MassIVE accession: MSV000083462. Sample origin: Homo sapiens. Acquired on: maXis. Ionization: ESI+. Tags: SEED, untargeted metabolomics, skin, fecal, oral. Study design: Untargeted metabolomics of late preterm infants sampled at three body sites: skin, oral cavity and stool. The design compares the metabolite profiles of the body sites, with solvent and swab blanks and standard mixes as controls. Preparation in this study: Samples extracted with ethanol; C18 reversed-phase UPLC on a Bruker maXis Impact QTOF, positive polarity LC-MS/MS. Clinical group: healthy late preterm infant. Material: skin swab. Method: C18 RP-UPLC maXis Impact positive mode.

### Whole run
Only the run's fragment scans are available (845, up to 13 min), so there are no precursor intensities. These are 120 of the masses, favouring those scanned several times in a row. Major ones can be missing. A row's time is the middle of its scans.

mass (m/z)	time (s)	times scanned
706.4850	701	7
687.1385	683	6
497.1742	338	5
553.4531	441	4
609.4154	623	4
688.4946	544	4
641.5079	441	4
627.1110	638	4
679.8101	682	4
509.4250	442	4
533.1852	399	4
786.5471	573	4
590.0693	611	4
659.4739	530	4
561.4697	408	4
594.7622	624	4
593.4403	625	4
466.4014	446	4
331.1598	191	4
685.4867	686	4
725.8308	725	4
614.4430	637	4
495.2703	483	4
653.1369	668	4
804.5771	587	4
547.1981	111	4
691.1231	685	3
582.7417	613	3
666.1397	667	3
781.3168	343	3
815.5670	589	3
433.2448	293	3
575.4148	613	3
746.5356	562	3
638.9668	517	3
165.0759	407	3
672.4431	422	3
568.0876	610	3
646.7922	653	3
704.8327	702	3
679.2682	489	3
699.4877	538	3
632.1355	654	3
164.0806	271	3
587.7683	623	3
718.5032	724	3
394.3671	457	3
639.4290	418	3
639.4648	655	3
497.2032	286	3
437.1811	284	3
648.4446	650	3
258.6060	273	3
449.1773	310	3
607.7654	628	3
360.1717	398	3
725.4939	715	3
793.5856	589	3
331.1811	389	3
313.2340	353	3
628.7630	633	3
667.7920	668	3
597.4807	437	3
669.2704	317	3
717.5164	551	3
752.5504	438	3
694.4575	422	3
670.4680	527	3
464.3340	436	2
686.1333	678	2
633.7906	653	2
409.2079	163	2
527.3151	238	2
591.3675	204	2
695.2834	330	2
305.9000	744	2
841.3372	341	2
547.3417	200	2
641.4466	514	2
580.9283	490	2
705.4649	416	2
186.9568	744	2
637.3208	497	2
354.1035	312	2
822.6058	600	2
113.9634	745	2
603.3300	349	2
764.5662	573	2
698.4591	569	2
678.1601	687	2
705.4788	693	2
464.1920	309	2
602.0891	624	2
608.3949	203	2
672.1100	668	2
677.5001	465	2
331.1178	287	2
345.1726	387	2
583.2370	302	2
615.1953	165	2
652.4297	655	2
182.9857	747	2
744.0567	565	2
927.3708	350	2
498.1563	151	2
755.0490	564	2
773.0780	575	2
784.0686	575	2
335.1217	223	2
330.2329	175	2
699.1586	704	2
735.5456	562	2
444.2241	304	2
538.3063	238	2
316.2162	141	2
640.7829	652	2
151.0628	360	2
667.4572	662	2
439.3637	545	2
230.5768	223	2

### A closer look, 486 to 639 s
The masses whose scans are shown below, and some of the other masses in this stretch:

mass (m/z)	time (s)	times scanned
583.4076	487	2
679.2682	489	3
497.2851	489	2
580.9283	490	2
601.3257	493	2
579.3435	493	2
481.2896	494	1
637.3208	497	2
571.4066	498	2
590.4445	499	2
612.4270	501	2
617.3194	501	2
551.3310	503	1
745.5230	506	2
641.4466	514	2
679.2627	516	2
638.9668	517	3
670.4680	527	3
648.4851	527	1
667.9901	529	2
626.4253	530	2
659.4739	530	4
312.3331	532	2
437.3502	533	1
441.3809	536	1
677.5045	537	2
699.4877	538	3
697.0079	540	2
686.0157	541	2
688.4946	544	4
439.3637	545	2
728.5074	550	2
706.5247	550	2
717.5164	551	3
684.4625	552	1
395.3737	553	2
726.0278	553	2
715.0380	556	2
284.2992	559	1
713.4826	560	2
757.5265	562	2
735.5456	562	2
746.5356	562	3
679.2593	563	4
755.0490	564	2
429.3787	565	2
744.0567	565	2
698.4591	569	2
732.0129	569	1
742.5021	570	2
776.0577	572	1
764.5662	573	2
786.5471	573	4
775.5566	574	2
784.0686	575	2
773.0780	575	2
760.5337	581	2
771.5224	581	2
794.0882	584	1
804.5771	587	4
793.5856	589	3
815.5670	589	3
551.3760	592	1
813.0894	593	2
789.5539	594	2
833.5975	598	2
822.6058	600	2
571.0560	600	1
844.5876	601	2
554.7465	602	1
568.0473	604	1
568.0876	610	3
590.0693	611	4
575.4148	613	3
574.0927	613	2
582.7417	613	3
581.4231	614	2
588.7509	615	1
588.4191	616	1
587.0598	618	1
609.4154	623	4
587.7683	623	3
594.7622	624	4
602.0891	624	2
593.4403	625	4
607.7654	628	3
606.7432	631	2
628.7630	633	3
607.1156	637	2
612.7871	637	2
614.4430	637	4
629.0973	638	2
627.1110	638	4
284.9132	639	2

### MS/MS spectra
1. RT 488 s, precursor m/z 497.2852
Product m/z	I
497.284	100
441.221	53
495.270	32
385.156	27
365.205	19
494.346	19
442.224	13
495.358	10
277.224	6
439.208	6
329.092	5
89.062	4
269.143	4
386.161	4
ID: Likely formula C28H43O4P ([M+Na]+, ion C28H43NaO4P+). This ion alone may not settle the call.
Fragment ions: 329.092: C16H19NaO4P+ | 385.156: C20H27NaO4P+ | 441.221: C24H35NaO4P+ (loss of C4H8) | 497.284: C28H43NaO4P+ precursor

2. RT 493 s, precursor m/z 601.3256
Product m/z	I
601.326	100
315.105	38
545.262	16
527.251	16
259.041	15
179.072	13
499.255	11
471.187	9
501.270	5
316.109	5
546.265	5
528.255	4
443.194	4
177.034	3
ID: Neutral losses: C4H8 to 545.262. Candidate ion formulas, none certain: C30H49O12+, score 0.15.

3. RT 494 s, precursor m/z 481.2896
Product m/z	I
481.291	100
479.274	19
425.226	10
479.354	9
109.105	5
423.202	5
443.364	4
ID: Tentative composition C32H37N2O2+. A better scan would help confirm this.

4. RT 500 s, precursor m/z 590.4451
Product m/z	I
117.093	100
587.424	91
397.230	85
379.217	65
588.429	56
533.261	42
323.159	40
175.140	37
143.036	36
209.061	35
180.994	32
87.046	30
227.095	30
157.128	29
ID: Small ions: 87.046 C4H7O2+. Candidate ion formulas, none certain: C32H64NO6S+, score 0.30.

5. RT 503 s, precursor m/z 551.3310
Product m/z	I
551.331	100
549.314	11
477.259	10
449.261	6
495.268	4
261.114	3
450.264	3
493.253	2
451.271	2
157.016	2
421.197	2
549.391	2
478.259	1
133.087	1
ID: Tentative composition C33H44FN2O4+. A better scan would help confirm this.
Possible structures for C33H43FN2O4 [M+H]+ (probability): Cc1nc2c(cc(C3CCC(C)(C)CC3)n2C)c(-c2cc(F)c3c(c2C)CCCO3)c1C(OC(C)(C)C)C(=O)O 27% | not listed 73%
Fragment ions: 261.114: C15H17O4+ | 421.197: C25H26FN2O3+ | 477.259: C29H34FN2O3+ (loss of C4H10O) | 493.253: C29H34FN2O4+ (loss of C4H10) | 495.268: C29H36FN2O4+ (loss of C4H8) | 551.331: C33H44FN2O4+ precursor

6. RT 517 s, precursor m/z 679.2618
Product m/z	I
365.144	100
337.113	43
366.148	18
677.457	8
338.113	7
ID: Candidate ion formulas, none certain: C33H43O15+, score 0.38.

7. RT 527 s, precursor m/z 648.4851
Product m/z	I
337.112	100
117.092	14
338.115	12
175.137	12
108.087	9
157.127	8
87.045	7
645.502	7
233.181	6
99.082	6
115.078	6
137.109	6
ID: Small ions: 137.109 C8H13N2+, 99.082 C6H11O+, 87.045 C4H7O2+.

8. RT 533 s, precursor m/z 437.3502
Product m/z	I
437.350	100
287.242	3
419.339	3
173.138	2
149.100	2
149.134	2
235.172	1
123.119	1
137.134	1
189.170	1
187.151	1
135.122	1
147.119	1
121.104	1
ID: Neutral losses: H2O to 419.339. Small ions: 149.134 C11H17+, 137.134 C10H17+.

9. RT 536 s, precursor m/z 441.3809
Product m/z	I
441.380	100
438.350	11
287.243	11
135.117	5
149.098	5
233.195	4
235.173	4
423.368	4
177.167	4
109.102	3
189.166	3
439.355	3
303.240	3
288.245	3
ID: Neutral losses: H2O to 423.368.

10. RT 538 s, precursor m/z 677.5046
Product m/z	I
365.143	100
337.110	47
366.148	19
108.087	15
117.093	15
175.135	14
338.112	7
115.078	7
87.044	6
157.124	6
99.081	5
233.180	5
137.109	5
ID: Tentative composition C37H70N2NaO7+. A better scan would help confirm this.

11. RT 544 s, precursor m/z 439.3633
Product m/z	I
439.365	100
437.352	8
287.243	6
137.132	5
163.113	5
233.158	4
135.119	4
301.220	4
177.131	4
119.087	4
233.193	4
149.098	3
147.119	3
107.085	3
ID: Small ions: 135.119 C10H15+.

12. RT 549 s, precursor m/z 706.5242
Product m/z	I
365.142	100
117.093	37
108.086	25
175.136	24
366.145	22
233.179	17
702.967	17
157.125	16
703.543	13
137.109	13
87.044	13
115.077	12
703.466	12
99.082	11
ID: Small ions: 137.109 C8H13N2+, 117.093 C6H13O2+, 115.077 C6H11O2+, 87.044 C4H7O2+.

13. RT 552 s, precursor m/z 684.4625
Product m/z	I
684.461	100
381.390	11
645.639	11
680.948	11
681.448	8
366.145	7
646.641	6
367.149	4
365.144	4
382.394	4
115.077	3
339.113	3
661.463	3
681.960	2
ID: Small ions: 115.077 C6H11O2+.

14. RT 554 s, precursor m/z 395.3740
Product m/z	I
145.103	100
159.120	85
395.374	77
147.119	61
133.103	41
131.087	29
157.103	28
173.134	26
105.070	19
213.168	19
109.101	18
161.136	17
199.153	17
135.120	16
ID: No confident match or formula.

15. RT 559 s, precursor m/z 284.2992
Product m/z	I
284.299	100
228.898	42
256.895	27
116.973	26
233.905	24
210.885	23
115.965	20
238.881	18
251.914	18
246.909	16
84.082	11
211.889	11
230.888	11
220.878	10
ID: Reads as inorganic or metal-containing ion.

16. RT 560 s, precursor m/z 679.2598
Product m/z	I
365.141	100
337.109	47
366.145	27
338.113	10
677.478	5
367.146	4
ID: Candidate ion formulas, none certain: C33H43O15+, score 0.40.

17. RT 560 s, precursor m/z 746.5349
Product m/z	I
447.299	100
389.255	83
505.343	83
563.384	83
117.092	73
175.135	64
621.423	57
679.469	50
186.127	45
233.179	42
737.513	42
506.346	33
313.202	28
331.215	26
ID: No confident match or formula.

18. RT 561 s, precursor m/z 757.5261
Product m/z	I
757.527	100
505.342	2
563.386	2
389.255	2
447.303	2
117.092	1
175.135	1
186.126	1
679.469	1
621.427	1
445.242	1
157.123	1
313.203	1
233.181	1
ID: Tentative composition C42H75N2NaO6P+. This ion alone may not settle the call.
Fragment ions: 117.092: C6H13O2+ | 157.123: C9H17O2+ | 757.527: C42H75N2NaO6P+ precursor

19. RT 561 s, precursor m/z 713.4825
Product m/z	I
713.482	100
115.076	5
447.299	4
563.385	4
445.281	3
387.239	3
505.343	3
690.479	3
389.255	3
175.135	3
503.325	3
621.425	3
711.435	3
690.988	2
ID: Candidate ion formulas, none certain: C39H69O11+, score 0.15; C37H70NaO11+, score 0.10.

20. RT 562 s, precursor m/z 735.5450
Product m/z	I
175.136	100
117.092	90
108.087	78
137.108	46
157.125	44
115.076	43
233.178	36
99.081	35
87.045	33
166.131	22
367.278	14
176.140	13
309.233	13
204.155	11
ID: Tentative composition C42H76N2O6P+. A better scan would help confirm this.
Fragment ions: 87.045: C4H7O2+ | 99.081: C6H11O+ | 115.076: C6H11O2+ | 117.092: C6H13O2+

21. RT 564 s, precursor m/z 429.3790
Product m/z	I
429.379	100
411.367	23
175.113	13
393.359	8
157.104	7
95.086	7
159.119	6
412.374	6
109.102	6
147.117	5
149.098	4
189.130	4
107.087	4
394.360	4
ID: Tentatively CCC(CCC(C)C1CCC2C3C(=O)C=C4CC(O)CCC4(C)C3CCC12C)C(C)C or a related isomer (C29H48O2, [M+H]+).
Possible structures for C29H48O2 [M+H]+ (probability): CCC(CCC(C)C1CCC2C3C(=O)C=C4CC(O)CCC4(C)C3CCC12C)C(C)C 35% | CCC(CCC(C)C1CCC2C3C(C=O)=C4CC(O)CCC4(C)C3CCC12C)C(C)C 7% | Stigmastane-3,6-dione, CCC(CCC(C)C1CCC2C3CC(=O)C4CC(=O)CCC4(C)C3CCC12C)C(C)C 5% | not listed 53%
Fragment ions: 95.086: C7H11+ | 107.087: C8H11+ | 109.102: C8H13+ | 147.117: C11H15+ | 149.098: C10H13O+ | 159.119: C12H15+ | 175.113: C12H15O+ | 189.130: C13H17O+ | 411.367: C29H47O+ (loss of H2O)

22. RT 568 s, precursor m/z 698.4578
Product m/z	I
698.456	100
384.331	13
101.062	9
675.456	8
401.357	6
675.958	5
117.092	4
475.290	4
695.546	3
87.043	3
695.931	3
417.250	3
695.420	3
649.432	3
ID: Small ions: 101.062 C5H9O2+, 87.043 C4H7O2+.

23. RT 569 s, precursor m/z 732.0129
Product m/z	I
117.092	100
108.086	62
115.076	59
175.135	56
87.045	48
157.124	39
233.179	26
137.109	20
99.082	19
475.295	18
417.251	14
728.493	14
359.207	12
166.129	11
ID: Small ions: 137.109 C8H13N2+, 87.045 C4H7O2+.

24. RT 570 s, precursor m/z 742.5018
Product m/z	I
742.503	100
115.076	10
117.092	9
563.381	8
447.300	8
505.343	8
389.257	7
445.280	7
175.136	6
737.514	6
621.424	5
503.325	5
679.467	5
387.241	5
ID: Candidate ion formulas, none certain: C40H73NO9P+, score 0.28.

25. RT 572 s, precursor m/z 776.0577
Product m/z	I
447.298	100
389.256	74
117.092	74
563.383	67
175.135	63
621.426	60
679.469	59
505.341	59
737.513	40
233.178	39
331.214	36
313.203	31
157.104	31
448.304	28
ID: Unassigned.

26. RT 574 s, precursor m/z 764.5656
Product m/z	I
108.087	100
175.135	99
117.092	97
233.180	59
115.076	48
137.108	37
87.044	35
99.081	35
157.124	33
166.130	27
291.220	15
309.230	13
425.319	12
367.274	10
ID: Tentative composition C44H79NO7P+. A better scan would help confirm this.
Fragment ions: 87.044: C4H7O2+ | 99.081: C6H11O+ | 115.076: C6H11O2+ | 117.092: C6H13O2+ | 157.124: C9H17O2+ | 175.135: C9H19O3+ | 425.319: C25H46O3P+

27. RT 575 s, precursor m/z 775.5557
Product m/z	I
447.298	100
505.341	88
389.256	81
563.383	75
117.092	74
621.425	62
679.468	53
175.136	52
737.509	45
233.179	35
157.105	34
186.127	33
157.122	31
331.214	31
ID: Not annotated.

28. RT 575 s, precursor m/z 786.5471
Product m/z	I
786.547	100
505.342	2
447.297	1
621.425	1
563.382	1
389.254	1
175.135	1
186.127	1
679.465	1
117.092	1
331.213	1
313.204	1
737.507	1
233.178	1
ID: Tentatively the lipid PC O-36:6 (C44H78NO7P, [M+Na]+). This ion alone may not settle the call.
Fragment ions: 117.092: C6H13O2+ | 175.135: C9H19O3+ | 447.297: C25H45NaO3P+ | 786.547: C44H78NNaO7P+ precursor

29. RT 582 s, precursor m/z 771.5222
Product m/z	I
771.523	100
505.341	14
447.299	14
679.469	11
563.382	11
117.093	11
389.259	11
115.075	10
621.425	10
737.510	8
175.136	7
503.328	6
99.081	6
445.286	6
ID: Not annotated.

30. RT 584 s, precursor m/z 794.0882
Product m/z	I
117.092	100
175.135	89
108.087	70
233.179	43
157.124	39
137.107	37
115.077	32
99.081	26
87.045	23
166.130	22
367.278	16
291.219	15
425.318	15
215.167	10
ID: Small ions: 157.124 C9H17O2+, 87.045 C4H7O2+.

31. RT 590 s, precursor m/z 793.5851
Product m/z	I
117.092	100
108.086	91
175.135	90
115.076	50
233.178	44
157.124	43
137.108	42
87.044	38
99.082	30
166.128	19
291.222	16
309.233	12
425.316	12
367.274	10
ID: Small ions: 137.108 C8H13N2+, 87.044 C4H7O2+.

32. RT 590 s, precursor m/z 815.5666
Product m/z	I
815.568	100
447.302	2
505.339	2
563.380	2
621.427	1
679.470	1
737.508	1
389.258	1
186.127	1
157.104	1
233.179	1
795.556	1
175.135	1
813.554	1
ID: Tentative composition C46H81NaO8P+. This ion alone may not settle the call.
Fragment ions: 175.135: C9H19O3+ | 505.339: C28H51NaO4P+ | 563.380: C31H57NaO5P+ | 737.508: C40H75NaO8P+ (loss of C6H6)

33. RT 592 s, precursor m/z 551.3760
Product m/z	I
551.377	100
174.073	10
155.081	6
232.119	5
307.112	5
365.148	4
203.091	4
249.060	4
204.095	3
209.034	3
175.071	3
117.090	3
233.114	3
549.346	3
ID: Unknown.

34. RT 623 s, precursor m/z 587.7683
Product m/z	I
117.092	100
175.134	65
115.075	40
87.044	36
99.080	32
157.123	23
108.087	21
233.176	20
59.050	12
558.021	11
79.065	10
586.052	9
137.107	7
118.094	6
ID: Small ions: 87.044 C4H7O2+, 59.050 C3H7O+.

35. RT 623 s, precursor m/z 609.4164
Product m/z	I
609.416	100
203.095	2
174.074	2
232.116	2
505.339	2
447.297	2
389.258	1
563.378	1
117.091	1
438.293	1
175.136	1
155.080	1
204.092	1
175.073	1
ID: Neutral losses: C2H6O to 563.378.

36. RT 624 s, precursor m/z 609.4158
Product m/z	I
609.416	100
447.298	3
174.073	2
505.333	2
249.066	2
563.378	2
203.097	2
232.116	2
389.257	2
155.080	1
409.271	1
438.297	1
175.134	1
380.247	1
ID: Neutral losses: C2H6O to 563.378.

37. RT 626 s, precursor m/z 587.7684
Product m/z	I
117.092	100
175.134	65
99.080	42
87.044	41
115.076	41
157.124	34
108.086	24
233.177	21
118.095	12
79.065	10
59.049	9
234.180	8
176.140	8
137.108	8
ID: Small ions: 87.044 C4H7O2+, 59.049 C3H7O+.

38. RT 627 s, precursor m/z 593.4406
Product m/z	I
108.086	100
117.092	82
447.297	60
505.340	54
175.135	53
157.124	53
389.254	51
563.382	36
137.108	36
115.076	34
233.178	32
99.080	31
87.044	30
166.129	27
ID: Small ions: 157.124 C9H17O2+, 87.044 C4H7O2+.

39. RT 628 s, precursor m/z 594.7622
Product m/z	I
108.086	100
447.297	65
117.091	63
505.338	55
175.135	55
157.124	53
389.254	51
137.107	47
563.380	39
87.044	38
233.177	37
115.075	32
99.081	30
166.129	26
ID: Small ions: 87.044 C4H7O2+.

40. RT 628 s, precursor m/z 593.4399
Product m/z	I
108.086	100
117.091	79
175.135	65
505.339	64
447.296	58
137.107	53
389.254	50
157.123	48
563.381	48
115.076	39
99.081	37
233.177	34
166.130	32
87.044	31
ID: Small ions: 87.044 C4H7O2+.

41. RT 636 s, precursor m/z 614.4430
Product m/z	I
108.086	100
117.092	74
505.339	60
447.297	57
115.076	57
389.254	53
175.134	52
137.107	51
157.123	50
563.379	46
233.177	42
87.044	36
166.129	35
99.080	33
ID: Small ions: 87.044 C4H7O2+.

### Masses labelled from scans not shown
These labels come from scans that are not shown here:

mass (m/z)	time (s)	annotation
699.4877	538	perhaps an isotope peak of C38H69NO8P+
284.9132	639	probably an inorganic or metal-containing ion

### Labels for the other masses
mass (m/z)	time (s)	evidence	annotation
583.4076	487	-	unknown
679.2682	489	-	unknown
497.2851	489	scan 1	probably C28H43O4P [M+Na]+
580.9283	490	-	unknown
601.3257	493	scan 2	unknown
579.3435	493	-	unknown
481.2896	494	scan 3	tentatively C32H37N2O2+
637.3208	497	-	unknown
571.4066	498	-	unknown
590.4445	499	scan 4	unknown
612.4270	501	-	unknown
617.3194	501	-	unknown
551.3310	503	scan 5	tentatively C33H44FN2O4+
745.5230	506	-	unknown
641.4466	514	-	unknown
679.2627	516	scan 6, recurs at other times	unknown (perhaps background, or a peak's tail)
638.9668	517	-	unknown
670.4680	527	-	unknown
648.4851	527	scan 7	unknown
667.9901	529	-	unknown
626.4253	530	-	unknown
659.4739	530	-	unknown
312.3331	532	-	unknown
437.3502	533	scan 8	unknown
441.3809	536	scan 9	unknown
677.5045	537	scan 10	tentatively C37H70N2NaO7+
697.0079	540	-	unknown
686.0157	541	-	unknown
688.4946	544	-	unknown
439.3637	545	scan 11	unknown
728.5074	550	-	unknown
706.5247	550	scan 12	unknown
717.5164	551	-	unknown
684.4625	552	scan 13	unknown
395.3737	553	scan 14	unknown
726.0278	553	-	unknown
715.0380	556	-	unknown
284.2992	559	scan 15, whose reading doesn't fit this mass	unknown
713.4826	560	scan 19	unknown
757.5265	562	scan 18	tentatively C42H75N2NaO6P+
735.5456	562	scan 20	tentatively C42H76N2O6P+
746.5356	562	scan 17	unknown
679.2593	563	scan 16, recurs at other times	unknown (perhaps background, or a peak's tail)
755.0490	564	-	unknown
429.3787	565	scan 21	tentatively CCC(CCC(C)C1CCC2C3C(=O)C=C4CC(O)CCC4(C)C3CCC12C)C(C)C or an isomer, C29H48O2 [M+H]+
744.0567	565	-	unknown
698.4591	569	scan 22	unknown
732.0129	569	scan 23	unknown
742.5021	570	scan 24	unknown
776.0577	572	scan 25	unknown
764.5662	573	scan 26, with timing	probably [M+H]+ of the molecule that gives 786.5471 (tentatively PC O-36:6)
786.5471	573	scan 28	tentatively PC O-36:6, C44H78NO7P [M+Na]+
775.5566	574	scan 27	unknown
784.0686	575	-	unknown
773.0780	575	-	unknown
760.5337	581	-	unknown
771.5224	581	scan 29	unknown
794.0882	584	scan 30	unknown
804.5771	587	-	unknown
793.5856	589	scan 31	unknown
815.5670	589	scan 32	tentatively C46H81NaO8P+
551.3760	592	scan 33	unknown
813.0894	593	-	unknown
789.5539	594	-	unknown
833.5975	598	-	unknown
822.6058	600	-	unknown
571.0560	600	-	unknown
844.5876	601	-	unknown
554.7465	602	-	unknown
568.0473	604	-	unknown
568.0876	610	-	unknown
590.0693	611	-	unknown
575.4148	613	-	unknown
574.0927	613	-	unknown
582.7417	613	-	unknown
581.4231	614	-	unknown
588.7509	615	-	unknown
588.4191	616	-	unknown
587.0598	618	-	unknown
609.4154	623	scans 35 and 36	unknown
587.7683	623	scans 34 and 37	unknown
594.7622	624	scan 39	unknown
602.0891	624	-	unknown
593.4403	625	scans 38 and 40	unknown
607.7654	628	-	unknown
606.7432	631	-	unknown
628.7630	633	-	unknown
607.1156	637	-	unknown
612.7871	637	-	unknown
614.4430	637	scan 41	unknown
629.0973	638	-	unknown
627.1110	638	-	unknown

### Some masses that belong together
- At 573 s, 2 masses probably come from one molecule, tentatively PC O-36:6 (C44H78NO7P): 786.5471 [M+Na]+ and 764.5662 [M+H]+.